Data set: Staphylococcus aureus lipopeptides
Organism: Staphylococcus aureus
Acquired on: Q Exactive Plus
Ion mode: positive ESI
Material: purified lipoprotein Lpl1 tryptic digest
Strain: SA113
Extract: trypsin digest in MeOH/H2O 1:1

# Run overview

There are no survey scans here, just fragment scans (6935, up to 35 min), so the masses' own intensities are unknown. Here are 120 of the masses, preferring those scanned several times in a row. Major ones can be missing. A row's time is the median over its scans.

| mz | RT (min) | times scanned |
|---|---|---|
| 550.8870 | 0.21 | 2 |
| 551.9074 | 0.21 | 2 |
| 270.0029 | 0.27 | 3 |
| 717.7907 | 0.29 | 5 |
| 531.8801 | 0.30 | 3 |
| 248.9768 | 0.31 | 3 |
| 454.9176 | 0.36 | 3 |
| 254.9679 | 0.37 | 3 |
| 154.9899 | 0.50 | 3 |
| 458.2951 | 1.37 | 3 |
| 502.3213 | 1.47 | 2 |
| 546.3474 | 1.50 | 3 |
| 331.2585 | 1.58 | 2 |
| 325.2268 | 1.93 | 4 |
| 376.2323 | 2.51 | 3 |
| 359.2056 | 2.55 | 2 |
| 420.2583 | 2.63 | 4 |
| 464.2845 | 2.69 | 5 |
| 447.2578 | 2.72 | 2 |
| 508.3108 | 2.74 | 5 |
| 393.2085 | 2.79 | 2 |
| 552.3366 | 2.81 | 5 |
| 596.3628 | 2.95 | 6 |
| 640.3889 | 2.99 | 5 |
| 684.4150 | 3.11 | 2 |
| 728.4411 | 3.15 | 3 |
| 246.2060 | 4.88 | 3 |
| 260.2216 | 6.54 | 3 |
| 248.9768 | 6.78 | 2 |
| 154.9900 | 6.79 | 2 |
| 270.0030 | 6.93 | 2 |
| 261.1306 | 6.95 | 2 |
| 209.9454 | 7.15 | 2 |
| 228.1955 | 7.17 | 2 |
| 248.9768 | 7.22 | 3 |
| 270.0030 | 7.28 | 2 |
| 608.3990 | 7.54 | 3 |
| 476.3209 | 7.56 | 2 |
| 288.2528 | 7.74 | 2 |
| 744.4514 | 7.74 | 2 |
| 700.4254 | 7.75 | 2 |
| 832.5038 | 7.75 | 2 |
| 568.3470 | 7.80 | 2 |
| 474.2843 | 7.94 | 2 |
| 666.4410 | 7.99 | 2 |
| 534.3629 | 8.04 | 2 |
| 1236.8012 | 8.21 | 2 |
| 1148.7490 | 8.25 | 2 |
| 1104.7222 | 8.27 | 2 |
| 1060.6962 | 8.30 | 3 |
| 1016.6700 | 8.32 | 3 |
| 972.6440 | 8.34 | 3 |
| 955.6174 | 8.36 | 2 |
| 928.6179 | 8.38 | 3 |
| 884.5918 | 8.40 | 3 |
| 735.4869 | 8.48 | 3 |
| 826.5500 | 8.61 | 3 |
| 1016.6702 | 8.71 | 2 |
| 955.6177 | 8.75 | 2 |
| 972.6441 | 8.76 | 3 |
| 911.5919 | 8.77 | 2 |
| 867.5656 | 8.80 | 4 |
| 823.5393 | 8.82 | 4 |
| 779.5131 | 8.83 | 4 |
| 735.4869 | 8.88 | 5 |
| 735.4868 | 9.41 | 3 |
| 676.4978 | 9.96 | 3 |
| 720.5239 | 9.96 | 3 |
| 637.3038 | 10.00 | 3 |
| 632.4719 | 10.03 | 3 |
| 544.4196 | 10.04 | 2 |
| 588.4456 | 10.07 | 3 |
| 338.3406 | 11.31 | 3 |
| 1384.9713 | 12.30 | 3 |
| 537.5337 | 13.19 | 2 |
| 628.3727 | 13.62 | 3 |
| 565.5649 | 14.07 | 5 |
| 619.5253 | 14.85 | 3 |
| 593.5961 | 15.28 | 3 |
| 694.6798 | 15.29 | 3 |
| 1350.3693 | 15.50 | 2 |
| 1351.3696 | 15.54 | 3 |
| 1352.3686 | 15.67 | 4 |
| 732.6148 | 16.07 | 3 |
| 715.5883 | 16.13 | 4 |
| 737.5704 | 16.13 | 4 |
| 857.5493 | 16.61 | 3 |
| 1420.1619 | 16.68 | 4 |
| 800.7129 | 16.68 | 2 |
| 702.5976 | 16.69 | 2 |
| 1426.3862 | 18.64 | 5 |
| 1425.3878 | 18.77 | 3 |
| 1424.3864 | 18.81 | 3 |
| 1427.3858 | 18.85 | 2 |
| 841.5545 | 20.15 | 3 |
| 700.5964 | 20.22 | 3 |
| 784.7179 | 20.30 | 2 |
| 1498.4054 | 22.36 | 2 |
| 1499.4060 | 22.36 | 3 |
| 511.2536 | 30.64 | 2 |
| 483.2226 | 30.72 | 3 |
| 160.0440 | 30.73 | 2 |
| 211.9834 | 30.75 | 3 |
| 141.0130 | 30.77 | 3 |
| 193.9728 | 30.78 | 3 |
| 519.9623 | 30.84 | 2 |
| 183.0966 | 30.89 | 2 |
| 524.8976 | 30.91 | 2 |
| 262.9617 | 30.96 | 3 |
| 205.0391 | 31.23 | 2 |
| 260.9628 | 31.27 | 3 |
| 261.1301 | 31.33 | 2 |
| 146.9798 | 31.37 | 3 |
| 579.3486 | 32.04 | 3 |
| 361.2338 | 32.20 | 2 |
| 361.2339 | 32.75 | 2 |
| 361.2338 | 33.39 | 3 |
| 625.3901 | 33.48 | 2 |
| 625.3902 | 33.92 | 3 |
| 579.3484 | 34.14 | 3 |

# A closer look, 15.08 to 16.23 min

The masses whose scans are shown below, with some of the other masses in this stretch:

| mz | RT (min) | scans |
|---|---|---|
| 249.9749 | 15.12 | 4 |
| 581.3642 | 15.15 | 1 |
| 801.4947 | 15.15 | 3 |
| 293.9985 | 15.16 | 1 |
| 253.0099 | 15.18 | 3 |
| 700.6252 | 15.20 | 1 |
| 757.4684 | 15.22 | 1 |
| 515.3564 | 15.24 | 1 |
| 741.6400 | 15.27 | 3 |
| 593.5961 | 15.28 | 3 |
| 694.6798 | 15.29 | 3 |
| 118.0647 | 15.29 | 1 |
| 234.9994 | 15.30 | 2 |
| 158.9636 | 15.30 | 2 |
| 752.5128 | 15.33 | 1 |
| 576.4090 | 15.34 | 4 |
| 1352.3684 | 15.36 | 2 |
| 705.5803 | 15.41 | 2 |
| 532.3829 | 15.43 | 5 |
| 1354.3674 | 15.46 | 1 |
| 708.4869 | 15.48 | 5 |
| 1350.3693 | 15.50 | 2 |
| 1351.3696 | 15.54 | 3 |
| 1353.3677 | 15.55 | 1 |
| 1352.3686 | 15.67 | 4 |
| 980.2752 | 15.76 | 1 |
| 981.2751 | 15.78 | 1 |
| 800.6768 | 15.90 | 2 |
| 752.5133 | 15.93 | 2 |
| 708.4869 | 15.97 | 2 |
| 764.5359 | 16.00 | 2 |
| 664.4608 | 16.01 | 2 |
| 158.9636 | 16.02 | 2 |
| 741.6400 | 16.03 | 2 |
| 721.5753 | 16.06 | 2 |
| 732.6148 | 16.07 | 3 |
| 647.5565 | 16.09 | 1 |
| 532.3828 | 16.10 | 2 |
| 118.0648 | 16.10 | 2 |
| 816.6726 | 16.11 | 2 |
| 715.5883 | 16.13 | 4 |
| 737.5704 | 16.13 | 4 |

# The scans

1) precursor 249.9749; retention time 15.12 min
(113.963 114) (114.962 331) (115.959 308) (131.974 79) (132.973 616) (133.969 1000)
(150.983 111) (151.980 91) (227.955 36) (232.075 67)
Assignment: Reads as inorganic or metal-containing ion.

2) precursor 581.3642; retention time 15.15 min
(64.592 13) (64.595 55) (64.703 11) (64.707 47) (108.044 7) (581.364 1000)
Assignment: Composition C30H54NaO9+; not identified further. Another ion of the same compound would help confirm this.

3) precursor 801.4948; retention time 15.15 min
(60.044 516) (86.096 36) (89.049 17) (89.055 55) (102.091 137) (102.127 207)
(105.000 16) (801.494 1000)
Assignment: Composition C40H74NaO14+; not identified further. Another ion of the same compound would help confirm this.

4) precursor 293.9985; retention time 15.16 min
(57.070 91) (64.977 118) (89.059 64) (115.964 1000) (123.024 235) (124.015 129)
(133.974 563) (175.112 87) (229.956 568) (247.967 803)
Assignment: Reads as inorganic or metal-containing ion.

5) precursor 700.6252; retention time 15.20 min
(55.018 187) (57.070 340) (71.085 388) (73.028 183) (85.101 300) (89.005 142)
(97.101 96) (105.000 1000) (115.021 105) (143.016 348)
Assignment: Best ion formula, uncertain: C42H86NO4S+.
Chance of each structure for C42H82O4S [M+NH4]+:
- octadecyl 3-(3-octadecoxy-3-oxopropyl)sulfanylpropanoate, CCCCCCCCCCCCCCCCCCOC(=O)CCSCCC(=O)OCCCCCCCCCCCCCCCCCC, p=22%
- CC(C)CCCCCCCCCCCCCCCOC(=O)CCSCCC(=O)OCCCCCCCCCCCCCCCC(C)C, p=7%
- CCCCCCCCC(CCCCCCCC)COC(=O)CCSCCC(=O)OCC(CCCCCCCC)CCCCCCCC, p=5%
- CCCCCCCCCCC(CCCCCCCC)COC(=O)CCSCCC(=O)OCC(CCCCCC)CCCCCCCC, p=3%
- something else, p=63%
Fragment ions:
- 143.016: C6H7O2S+
- 115.021: C5H7OS+
- 105.000: C3H5O2S+
- 97.101: C7H13+
- 89.005: C3H5OS+
- 85.101: C6H13+
- 73.028: C3H5O2+
- 71.085: C5H11+
- 57.070: C4H9+
- 55.018: C3H3O+

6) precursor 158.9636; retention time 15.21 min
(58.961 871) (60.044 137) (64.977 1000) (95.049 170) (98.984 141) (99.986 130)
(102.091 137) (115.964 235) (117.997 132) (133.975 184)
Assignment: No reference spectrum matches. No formula scored well.

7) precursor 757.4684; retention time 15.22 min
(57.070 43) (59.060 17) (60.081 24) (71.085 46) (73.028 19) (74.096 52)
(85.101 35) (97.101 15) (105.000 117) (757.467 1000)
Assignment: Composition C38H70NaO13+; not identified further. Another ion of the same compound would help confirm this.

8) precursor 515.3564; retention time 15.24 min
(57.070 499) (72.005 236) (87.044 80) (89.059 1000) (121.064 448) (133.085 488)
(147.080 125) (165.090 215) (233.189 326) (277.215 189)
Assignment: [M+H]+ of C28H50O8, probably CC(C)(C)CC(C)(C)c1ccc(OCCOCCOCCOCCOCCOCCOCCO)cc1.
Chance of each structure for C28H50O8 [M+H]+:
- CC(C)(C)CC(C)(C)c1ccc(OCCOCCOCCOCCOCCOCCOCCO)cc1, p=72%
- something else, p=28%
Fragment ions:
- 277.215: C18H29O2+ from *CCOCCOc1ccc(C(C)(C)CC(C)(C)C)cc1
- 233.189: C16H25O+ from *CCOc1ccc(C(C)(C)CC(C)(C)C)cc1
- 165.090: C10H13O2+
- 147.080: C10H11O+
- 121.064: C8H9O+
- 87.044: C4H7O2+
- 57.070: C4H9+ from *C(C)(C)C

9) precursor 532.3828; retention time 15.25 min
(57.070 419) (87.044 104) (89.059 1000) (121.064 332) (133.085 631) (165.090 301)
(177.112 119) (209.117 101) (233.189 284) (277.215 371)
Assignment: [M+NH4]+ of C28H50O8, probably CC(C)(C)CC(C)(C)c1ccc(OCCOCCOCCOCCOCCOCCOCCO)cc1. Class: Benzene and substituted derivatives.
Chance of each structure for C28H50O8 [M+NH4]+:
- CC(C)(C)CC(C)(C)c1ccc(OCCOCCOCCOCCOCCOCCOCCO)cc1, p=78%
- something else, p=22%
Fragment ions:
- 277.215: C18H29O2+ from *CCOCCOc1ccc(C(C)(C)CC(C)(C)C)cc1
- 233.189: C16H25O+ from *CCOc1ccc(C(C)(C)CC(C)(C)C)cc1
- 209.117: C12H17O3+
- 165.090: C10H13O2+
- 121.064: C8H9O+
- 87.044: C4H7O2+
- 57.070: C4H9+ from *C(C)(C)C

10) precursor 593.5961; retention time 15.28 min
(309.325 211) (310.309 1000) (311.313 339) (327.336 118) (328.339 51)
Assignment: Likely CCCCCCCCCCCCCCCCCC(=O)NCCNC(=O)CCCCCCCCCCCCCCCCC or a close isomer (C38H76N2O2, [M+H]+).
Fragment ions:
- 327.336: C20H43N2O+
- 310.309: C20H40NO+
- 309.325: C20H41N2+

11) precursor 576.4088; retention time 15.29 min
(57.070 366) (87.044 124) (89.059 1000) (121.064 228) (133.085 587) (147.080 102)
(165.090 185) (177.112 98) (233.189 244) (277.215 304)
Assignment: [M+NH4]+ of C30H54O9, probably Anapoe-X-114, CC(C)(C)CC(C)(C)c1ccc(OCCOCCOCCOCCOCCOCCOCCOCCO)cc1. Class: Benzene and substituted derivatives.
Chance of each structure for C30H54O9 [M+NH4]+:
- Anapoe-X-114, CC(C)(C)CC(C)(C)c1ccc(OCCOCCOCCOCCOCCOCCOCCOCCO)cc1, p=72%
- something else, p=28%
Fragment ions:
- 277.215: C18H29O2+ from *CCOCCOc1ccc(C(C)(C)CC(C)(C)C)cc1
- 233.189: C16H25O+ from *CCOc1ccc(C(C)(C)CC(C)(C)C)cc1
- 177.112: C8H17O4+ from *CCOCCOCCOCCO
- 165.090: C10H13O2+
- 147.080: C10H11O+
- 133.085: C6H13O3+ from *CCOCCOCCO
- 121.064: C8H9O+
- 89.059: C4H9O2+ from *CCOCCO
- 87.044: C4H7O2+
- 57.070: C4H9+ from *C(C)(C)C

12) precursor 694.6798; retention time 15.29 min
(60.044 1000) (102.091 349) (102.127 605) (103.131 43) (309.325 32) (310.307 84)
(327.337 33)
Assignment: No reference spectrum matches. Candidate ion formulas, none certain: C43H88N3O3+, score 0.82. Top candidate: [M+H]+ of C43H87N3O3. If C43H88N3O3+: assigned product ions: 102.127 C6H16N+, 102.091 C5H12NO+, 60.044 C2H6NO+.

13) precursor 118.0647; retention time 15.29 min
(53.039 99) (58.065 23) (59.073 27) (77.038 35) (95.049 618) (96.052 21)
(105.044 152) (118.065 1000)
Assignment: Best ion formula, uncertain: C8H8N+.

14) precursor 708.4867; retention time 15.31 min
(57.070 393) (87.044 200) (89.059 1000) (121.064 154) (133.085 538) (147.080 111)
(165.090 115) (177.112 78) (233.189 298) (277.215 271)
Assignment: [M+NH4]+ of C36H66O12, probably Octoxynol-11, CC(C)(C)CC(C)(C)c1ccc(OCCOCCOCCOCCOCCOCCOCCOCCOCCOCCOCCO)cc1.
Chance of each structure for C36H66O12 [M+NH4]+:
- Octoxynol-11, CC(C)(C)CC(C)(C)c1ccc(OCCOCCOCCOCCOCCOCCOCCOCCOCCOCCOCCO)cc1, p=76%
- CCCCCCCCc1ccc(OCCOCCOCCOCCOCCOCCOCCOCCOCCOCCOCCO)cc1, p=3%
- something else, p=21%
Fragment ions:
- 277.215: C18H29O2+ from *CCOCCOc1ccc(C(C)(C)CC(C)(C)C)cc1
- 233.189: C16H25O+ from *CCOc1ccc(C(C)(C)CC(C)(C)C)cc1
- 177.112: C8H17O4+ from *CCOCCOCCOCCO
- 165.090: C10H13O2+
- 147.080: C10H11O+
- 133.085: C6H13O3+ from *CCOCCOCCO
- 121.064: C8H9O+
- 89.059: C4H9O2+ from *CCOCCO
- 87.044: C4H7O2+
- 57.070: C4H9+ from *C(C)(C)C

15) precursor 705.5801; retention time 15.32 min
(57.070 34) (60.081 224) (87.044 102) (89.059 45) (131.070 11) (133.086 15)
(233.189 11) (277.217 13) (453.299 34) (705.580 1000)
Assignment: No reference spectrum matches. No formula scored well. Fragments with one fitting formula: 133.086 C6H13O3+, 131.070 C6H11O3+, 89.059 C4H9O2+, 87.044 C4H7O2+, 60.081 C3H10N+, 57.070 C4H9+.

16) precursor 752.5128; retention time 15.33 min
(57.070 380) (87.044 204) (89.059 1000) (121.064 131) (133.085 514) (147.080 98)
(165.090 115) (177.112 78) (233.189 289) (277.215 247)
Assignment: [M+NH4]+ of C38H70O13, probably CC(C)(C)CC(C)(C)c1ccc(OCCOCCOCCOCCOCCOCCOCCOCCOCCOCCOCCOCCO)cc1. Class: Benzene and substituted derivatives.
Chance of each structure for C38H70O13 [M+NH4]+:
- CC(C)(C)CC(C)(C)c1ccc(OCCOCCOCCOCCOCCOCCOCCOCCOCCOCCOCCOCCO)cc1, p=75%
- CCCCCCCCc1ccc(OCCOCCOCCOCCOCCOCCOCCOCCOCCOCCOCCOCCO)cc1, p=4%
- something else, p=21%
Fragment ions:
- 277.215: C18H29O2+ from *CCOCCOc1ccc(C(C)(C)CC(C)(C)C)cc1
- 233.189: C16H25O+ from *CCOc1ccc(C(C)(C)CC(C)(C)C)cc1
- 177.112: C8H17O4+ from *CCOCCOCCOCCO
- 165.090: C10H13O2+
- 147.080: C10H11O+
- 133.085: C6H13O3+ from *CCOCCOCCO
- 121.064: C8H9O+
- 89.059: C4H9O2+ from *CCOCCO
- 87.044: C4H7O2+
- 57.070: C4H9+ from *C(C)(C)C

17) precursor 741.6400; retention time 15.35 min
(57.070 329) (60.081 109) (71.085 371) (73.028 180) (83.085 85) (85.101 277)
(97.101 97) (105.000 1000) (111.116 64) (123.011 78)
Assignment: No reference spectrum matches. No formula scored well. Fragments with one fitting formula: 111.116 C8H15+, 97.101 C7H13+, 85.101 C6H13+, 83.085 C6H11+, 73.028 C3H5O2+, 71.085 C5H11+, 60.081 C3H10N+, 57.070 C4H9+.

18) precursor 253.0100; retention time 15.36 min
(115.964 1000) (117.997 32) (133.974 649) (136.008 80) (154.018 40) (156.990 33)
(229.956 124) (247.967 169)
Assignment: Reads as inorganic or metal-containing ion.

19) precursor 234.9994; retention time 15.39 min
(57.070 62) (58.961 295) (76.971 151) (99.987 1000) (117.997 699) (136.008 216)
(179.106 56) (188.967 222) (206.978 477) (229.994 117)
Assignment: Reads as inorganic or metal-containing ion.

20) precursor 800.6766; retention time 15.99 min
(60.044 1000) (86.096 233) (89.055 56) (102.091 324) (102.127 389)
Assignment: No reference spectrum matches. No formula scored well. Fragments with one fitting formula: 102.127 C6H16N+, 102.091 C5H12NO+, 86.096 C5H12N+, 60.044 C2H6NO+.

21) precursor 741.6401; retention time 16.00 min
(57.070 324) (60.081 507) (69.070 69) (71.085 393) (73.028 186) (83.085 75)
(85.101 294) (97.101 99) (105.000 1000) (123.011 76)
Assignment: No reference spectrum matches. No formula scored well. Fragments with one fitting formula: 97.101 C7H13+, 85.101 C6H13+, 83.085 C6H11+, 73.028 C3H5O2+, 71.085 C5H11+, 69.070 C5H9+, 60.081 C3H10N+, 57.070 C4H9+.

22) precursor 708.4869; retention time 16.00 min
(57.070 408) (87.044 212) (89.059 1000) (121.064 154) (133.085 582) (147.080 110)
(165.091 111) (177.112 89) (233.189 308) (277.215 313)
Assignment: [M+NH4]+ of C36H66O12, probably Octoxynol-11, CC(C)(C)CC(C)(C)c1ccc(OCCOCCOCCOCCOCCOCCOCCOCCOCCOCCOCCO)cc1.
Chance of each structure for C36H66O12 [M+NH4]+:
- Octoxynol-11, CC(C)(C)CC(C)(C)c1ccc(OCCOCCOCCOCCOCCOCCOCCOCCOCCOCCOCCO)cc1, p=76%
- CCCCCCCCc1ccc(OCCOCCOCCOCCOCCOCCOCCOCCOCCOCCOCCO)cc1, p=3%
- something else, p=21%
Fragment ions:
- 277.215: C18H29O2+ from *CCOCCOc1ccc(C(C)(C)CC(C)(C)C)cc1
- 233.189: C16H25O+ from *CCOc1ccc(C(C)(C)CC(C)(C)C)cc1
- 177.112: C8H17O4+ from *CCOCCOCCOCCO
- 165.091: C10H13O2+
- 147.080: C10H11O+
- 133.085: C6H13O3+ from *CCOCCOCCO
- 121.064: C8H9O+
- 89.059: C4H9O2+ from *CCOCCO
- 87.044: C4H7O2+
- 57.070: C4H9+ from *C(C)(C)C

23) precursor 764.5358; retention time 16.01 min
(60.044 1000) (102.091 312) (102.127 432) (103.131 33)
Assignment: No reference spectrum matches. No formula scored well. Fragments with one fitting formula: 102.127 C6H16N+, 102.091 C5H12NO+, 60.044 C2H6NO+.

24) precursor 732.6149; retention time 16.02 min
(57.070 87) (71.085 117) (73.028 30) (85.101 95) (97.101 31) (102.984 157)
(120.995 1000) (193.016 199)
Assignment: Best ion formula, uncertain: C42H86NO6S+.
Chance of each structure for C42H82O6S [M+NH4]+:
- octadecyl 3-(3-octadecoxy-3-oxopropyl)sulfonylpropanoate, CCCCCCCCCCCCCCCCCCOC(=O)CCS(=O)(=O)CCC(=O)OCCCCCCCCCCCCCCCCCC, p=24%
- something else, p=76%
Fragment ions:
- 193.016: C6H9O5S+
- 120.995: C3H5O3S+
- 102.984: C3H3O2S+
- 85.101: C6H13+
- 71.085: C5H11+
- 57.070: C4H9+

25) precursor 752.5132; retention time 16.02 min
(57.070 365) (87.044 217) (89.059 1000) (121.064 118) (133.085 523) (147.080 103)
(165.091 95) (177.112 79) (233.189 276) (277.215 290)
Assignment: [M+NH4]+ of C38H70O13, probably CC(C)(C)CC(C)(C)c1ccc(OCCOCCOCCOCCOCCOCCOCCOCCOCCOCCOCCOCCO)cc1.
Chance of each structure for C38H70O13 [M+NH4]+:
- CC(C)(C)CC(C)(C)c1ccc(OCCOCCOCCOCCOCCOCCOCCOCCOCCOCCOCCOCCO)cc1, p=75%
- CCCCCCCCc1ccc(OCCOCCOCCOCCOCCOCCOCCOCCOCCOCCOCCOCCO)cc1, p=4%
- something else, p=21%
Fragment ions:
- 277.215: C18H29O2+ from *CCOCCOc1ccc(C(C)(C)CC(C)(C)C)cc1
- 233.189: C16H25O+ from *CCOc1ccc(C(C)(C)CC(C)(C)C)cc1
- 177.112: C8H17O4+ from *CCOCCOCCOCCO
- 165.091: C10H13O2+
- 147.080: C10H11O+
- 133.085: C6H13O3+ from *CCOCCOCCO
- 121.064: C8H9O+
- 89.059: C4H9O2+ from *CCOCCO
- 87.044: C4H7O2+
- 57.070: C4H9+ from *C(C)(C)C

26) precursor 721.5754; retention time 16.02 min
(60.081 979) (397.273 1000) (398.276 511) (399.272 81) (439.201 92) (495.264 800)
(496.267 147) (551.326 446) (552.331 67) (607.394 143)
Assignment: Best ion formula, uncertain: C42H82NaO5S+. Another ion of the same compound would help confirm this. Some main peaks are unassigned, so the spectrum may be mixed.

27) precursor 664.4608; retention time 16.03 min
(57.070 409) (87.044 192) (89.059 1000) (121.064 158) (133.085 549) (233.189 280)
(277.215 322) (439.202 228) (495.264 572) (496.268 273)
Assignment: Best ion formula, uncertain: C34H66NO11+.
Fragment ions:
- 277.215: C18H29O2+
- 233.189: C16H25O+
- 133.085: C6H13O3+
- 121.064: C8H9O+
- 89.059: C4H9O2+
- 87.044: C4H7O2+
- 57.070: C4H9+

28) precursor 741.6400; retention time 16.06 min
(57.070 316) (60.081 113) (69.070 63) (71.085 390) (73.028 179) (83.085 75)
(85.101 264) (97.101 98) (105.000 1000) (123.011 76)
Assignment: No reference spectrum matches. No formula scored well. Fragments with one fitting formula: 97.101 C7H13+, 85.101 C6H13+, 83.085 C6H11+, 73.028 C3H5O2+, 71.085 C5H11+, 69.070 C5H9+, 60.081 C3H10N+, 57.070 C4H9+.

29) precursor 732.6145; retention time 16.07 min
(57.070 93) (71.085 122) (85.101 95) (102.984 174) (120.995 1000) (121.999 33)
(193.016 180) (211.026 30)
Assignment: Best ion formula, uncertain: C42H86NO6S+.
Chance of each structure for C42H82O6S [M+NH4]+:
- octadecyl 3-(3-octadecoxy-3-oxopropyl)sulfonylpropanoate, CCCCCCCCCCCCCCCCCCOC(=O)CCS(=O)(=O)CCC(=O)OCCCCCCCCCCCCCCCCCC, p=24%
- something else, p=76%
Fragment ions:
- 193.016: C6H9O5S+
- 120.995: C3H5O3S+
- 102.984: C3H3O2S+
- 85.101: C6H13+
- 71.085: C5H11+
- 57.070: C4H9+

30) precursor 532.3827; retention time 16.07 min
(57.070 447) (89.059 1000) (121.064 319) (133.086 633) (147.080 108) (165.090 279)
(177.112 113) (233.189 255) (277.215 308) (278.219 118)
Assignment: [M+NH4]+ of C28H50O8, probably CC(C)(C)CC(C)(C)c1ccc(OCCOCCOCCOCCOCCOCCOCCO)cc1. Class: Benzene and substituted derivatives.
Chance of each structure for C28H50O8 [M+NH4]+:
- CC(C)(C)CC(C)(C)c1ccc(OCCOCCOCCOCCOCCOCCOCCO)cc1, p=78%
- something else, p=22%
Fragment ions:
- 277.215: C18H29O2+ from *CCOCCOc1ccc(C(C)(C)CC(C)(C)C)cc1
- 233.189: C16H25O+ from *CCOc1ccc(C(C)(C)CC(C)(C)C)cc1
- 165.090: C10H13O2+
- 147.080: C10H11O+
- 121.064: C8H9O+
- 57.070: C4H9+ from *C(C)(C)C

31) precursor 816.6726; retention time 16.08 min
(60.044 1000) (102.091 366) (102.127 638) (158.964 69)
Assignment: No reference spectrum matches. No formula scored well. Fragments with one fitting formula: 102.127 C6H16N+, 102.091 C5H12NO+, 60.044 C2H6NO+.

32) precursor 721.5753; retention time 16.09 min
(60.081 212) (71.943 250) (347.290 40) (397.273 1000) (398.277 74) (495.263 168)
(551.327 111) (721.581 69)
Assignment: Best ion formula, uncertain: C42H82NaO5S+. Another ion of the same compound would help confirm this.
Fragment ions:
- 721.581: C42H82NaO5S+ (precursor)
- 397.273: C21H42NaO3S+
- 347.290: C21H40NaO2+

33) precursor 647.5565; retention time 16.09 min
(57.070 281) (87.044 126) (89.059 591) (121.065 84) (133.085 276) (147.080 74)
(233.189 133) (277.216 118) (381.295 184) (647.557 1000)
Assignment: Likely formula C39H76O5 ([M+Na]+, ion C39H76NaO5+).
Fragment ions:
- 647.557: C39H76NaO5+ (precursor)
- 381.295: C21H42NaO4+
- 277.216: C18H29O2+
- 233.189: C16H25O+
- 147.080: C10H11O+
- 121.065: C8H9O+
- 87.044: C4H7O2+
- 57.070: C4H9+

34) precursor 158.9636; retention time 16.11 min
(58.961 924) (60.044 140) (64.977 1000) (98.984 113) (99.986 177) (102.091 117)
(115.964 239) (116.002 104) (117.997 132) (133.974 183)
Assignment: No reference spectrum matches. No formula scored well.

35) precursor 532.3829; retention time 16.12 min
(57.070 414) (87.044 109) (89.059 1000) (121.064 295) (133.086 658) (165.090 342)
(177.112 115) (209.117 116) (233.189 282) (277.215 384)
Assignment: [M+NH4]+ of C28H50O8, probably CC(C)(C)CC(C)(C)c1ccc(OCCOCCOCCOCCOCCOCCOCCO)cc1.
Chance of each structure for C28H50O8 [M+NH4]+:
- CC(C)(C)CC(C)(C)c1ccc(OCCOCCOCCOCCOCCOCCOCCO)cc1, p=78%
- something else, p=22%
Fragment ions:
- 277.215: C18H29O2+ from *CCOCCOc1ccc(C(C)(C)CC(C)(C)C)cc1
- 233.189: C16H25O+ from *CCOc1ccc(C(C)(C)CC(C)(C)C)cc1
- 209.117: C12H17O3+
- 165.090: C10H13O2+
- 121.064: C8H9O+
- 87.044: C4H7O2+
- 57.070: C4H9+ from *C(C)(C)C

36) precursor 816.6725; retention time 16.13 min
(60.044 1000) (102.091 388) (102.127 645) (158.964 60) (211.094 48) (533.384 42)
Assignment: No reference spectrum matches. No formula scored well. Fragments with one fitting formula: 102.127 C6H16N+, 102.091 C5H12NO+, 60.044 C2H6NO+.

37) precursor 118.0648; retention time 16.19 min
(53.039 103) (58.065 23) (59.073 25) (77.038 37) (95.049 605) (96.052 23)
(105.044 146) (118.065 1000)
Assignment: Best ion formula, uncertain: C8H8N+.

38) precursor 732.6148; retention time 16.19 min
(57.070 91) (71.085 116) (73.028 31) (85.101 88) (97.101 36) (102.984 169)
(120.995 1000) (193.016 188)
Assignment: Best ion formula, uncertain: C42H86NO6S+.
Chance of each structure for C42H82O6S [M+NH4]+:
- octadecyl 3-(3-octadecoxy-3-oxopropyl)sulfonylpropanoate, CCCCCCCCCCCCCCCCCCOC(=O)CCS(=O)(=O)CCC(=O)OCCCCCCCCCCCCCCCCCC, p=24%
- something else, p=76%
Fragment ions:
- 193.016: C6H9O5S+
- 120.995: C3H5O3S+
- 102.984: C3H3O2S+
- 85.101: C6H13+
- 71.085: C5H11+
- 57.070: C4H9+

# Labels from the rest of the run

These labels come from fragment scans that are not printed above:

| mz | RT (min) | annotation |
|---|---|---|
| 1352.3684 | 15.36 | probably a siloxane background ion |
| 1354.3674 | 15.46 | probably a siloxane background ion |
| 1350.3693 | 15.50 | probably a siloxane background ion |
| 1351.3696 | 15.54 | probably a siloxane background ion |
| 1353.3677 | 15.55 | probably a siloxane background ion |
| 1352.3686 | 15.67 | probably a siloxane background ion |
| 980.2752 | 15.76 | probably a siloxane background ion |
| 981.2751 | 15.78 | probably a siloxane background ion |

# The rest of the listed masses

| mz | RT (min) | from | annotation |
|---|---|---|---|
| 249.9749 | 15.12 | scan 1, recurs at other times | probably an inorganic or metal-containing ion (perhaps background, or a peak's tail) |
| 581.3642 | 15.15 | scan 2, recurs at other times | probably C30H54NaO9+ (perhaps background, or a peak's tail) |
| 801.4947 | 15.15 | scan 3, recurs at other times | probably C40H74NaO14+ (perhaps background, or a peak's tail) |
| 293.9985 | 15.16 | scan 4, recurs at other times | probably an inorganic or metal-containing ion (perhaps background, or a peak's tail) |
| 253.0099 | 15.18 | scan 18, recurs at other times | probably an inorganic or metal-containing ion (perhaps background, or a peak's tail) |
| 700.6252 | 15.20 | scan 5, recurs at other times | tentatively C42H86NO4S+ (perhaps background, or a peak's tail) |
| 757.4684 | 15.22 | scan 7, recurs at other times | probably C38H70NaO13+ (perhaps background, or a peak's tail) |
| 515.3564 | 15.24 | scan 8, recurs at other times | likely CC(C)(C)CC(C)(C)c1ccc(OCCOCCOCCOCCOCCOCCOCCO)cc1, C28H50O8 [M+H]+, usually a lab contaminant (perhaps background, or a peak's tail) |
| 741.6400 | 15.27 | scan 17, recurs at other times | unknown (perhaps background, or a peak's tail) |
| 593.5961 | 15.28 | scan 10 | likely CCCCCCCCCCCCCCCCCC(=O)NCCNC(=O)CCCCCCCCCCCCCCCCC or an isomer, C38H76N2O2 [M+H]+, usually a lab contaminant |
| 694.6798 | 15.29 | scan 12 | unknown |
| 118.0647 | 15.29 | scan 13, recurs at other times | tentatively C8H8N+ (perhaps background, or a peak's tail) |
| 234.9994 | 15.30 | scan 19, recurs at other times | probably an inorganic or metal-containing ion (perhaps background, or a peak's tail) |
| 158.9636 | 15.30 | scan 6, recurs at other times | unknown (perhaps background, or a peak's tail) |
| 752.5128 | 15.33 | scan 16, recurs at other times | likely CC(C)(C)CC(C)(C)c1ccc(OCCOCCOCCOCCOCCOCCOCCOCCOCCOCCOCCOCCO)cc1, C38H70O13 [M+NH4]+, usually a lab contaminant (perhaps background, or a peak's tail) |
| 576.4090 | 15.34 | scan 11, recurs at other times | likely Anapoe-X-114, C30H54O9 [M+NH4]+, usually a lab contaminant (perhaps background, or a peak's tail) |
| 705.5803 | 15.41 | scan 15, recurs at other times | unknown (perhaps background, or a peak's tail) |
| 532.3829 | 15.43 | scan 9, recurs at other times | likely CC(C)(C)CC(C)(C)c1ccc(OCCOCCOCCOCCOCCOCCOCCO)cc1, C28H50O8 [M+NH4]+, usually a lab contaminant (perhaps background, or a peak's tail) |
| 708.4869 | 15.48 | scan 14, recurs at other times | likely Octoxynol-11, C36H66O12 [M+NH4]+, usually a lab contaminant (perhaps background, or a peak's tail) |
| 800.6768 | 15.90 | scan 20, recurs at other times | unknown (perhaps background, or a peak's tail) |
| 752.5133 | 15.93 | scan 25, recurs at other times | likely CC(C)(C)CC(C)(C)c1ccc(OCCOCCOCCOCCOCCOCCOCCOCCOCCOCCOCCOCCO)cc1, C38H70O13 [M+NH4]+, usually a lab contaminant (perhaps background, or a peak's tail) |
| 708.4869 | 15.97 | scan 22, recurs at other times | likely Octoxynol-11, C36H66O12 [M+NH4]+, usually a lab contaminant (perhaps background, or a peak's tail) |
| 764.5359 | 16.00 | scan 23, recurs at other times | unknown (perhaps background, or a peak's tail) |
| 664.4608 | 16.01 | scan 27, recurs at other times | tentatively C34H66NO11+ (perhaps background, or a peak's tail) |
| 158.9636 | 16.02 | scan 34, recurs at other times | unknown (perhaps background, or a peak's tail) |
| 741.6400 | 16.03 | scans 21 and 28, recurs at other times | unknown (perhaps background, or a peak's tail) |
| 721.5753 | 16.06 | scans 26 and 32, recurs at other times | tentatively C42H82NaO5S+ (the spectrum may be mixed) (perhaps background, or a peak's tail) |
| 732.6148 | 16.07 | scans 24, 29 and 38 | tentatively C42H86NO6S+ |
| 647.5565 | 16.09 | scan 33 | probably C39H76O5 [M+Na]+ |
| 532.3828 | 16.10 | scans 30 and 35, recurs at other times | likely CC(C)(C)CC(C)(C)c1ccc(OCCOCCOCCOCCOCCOCCOCCO)cc1, C28H50O8 [M+NH4]+, usually a lab contaminant (perhaps background, or a peak's tail) |
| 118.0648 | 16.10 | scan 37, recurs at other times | tentatively C8H8N+ (perhaps background, or a peak's tail) |
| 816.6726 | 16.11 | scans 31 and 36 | unknown |
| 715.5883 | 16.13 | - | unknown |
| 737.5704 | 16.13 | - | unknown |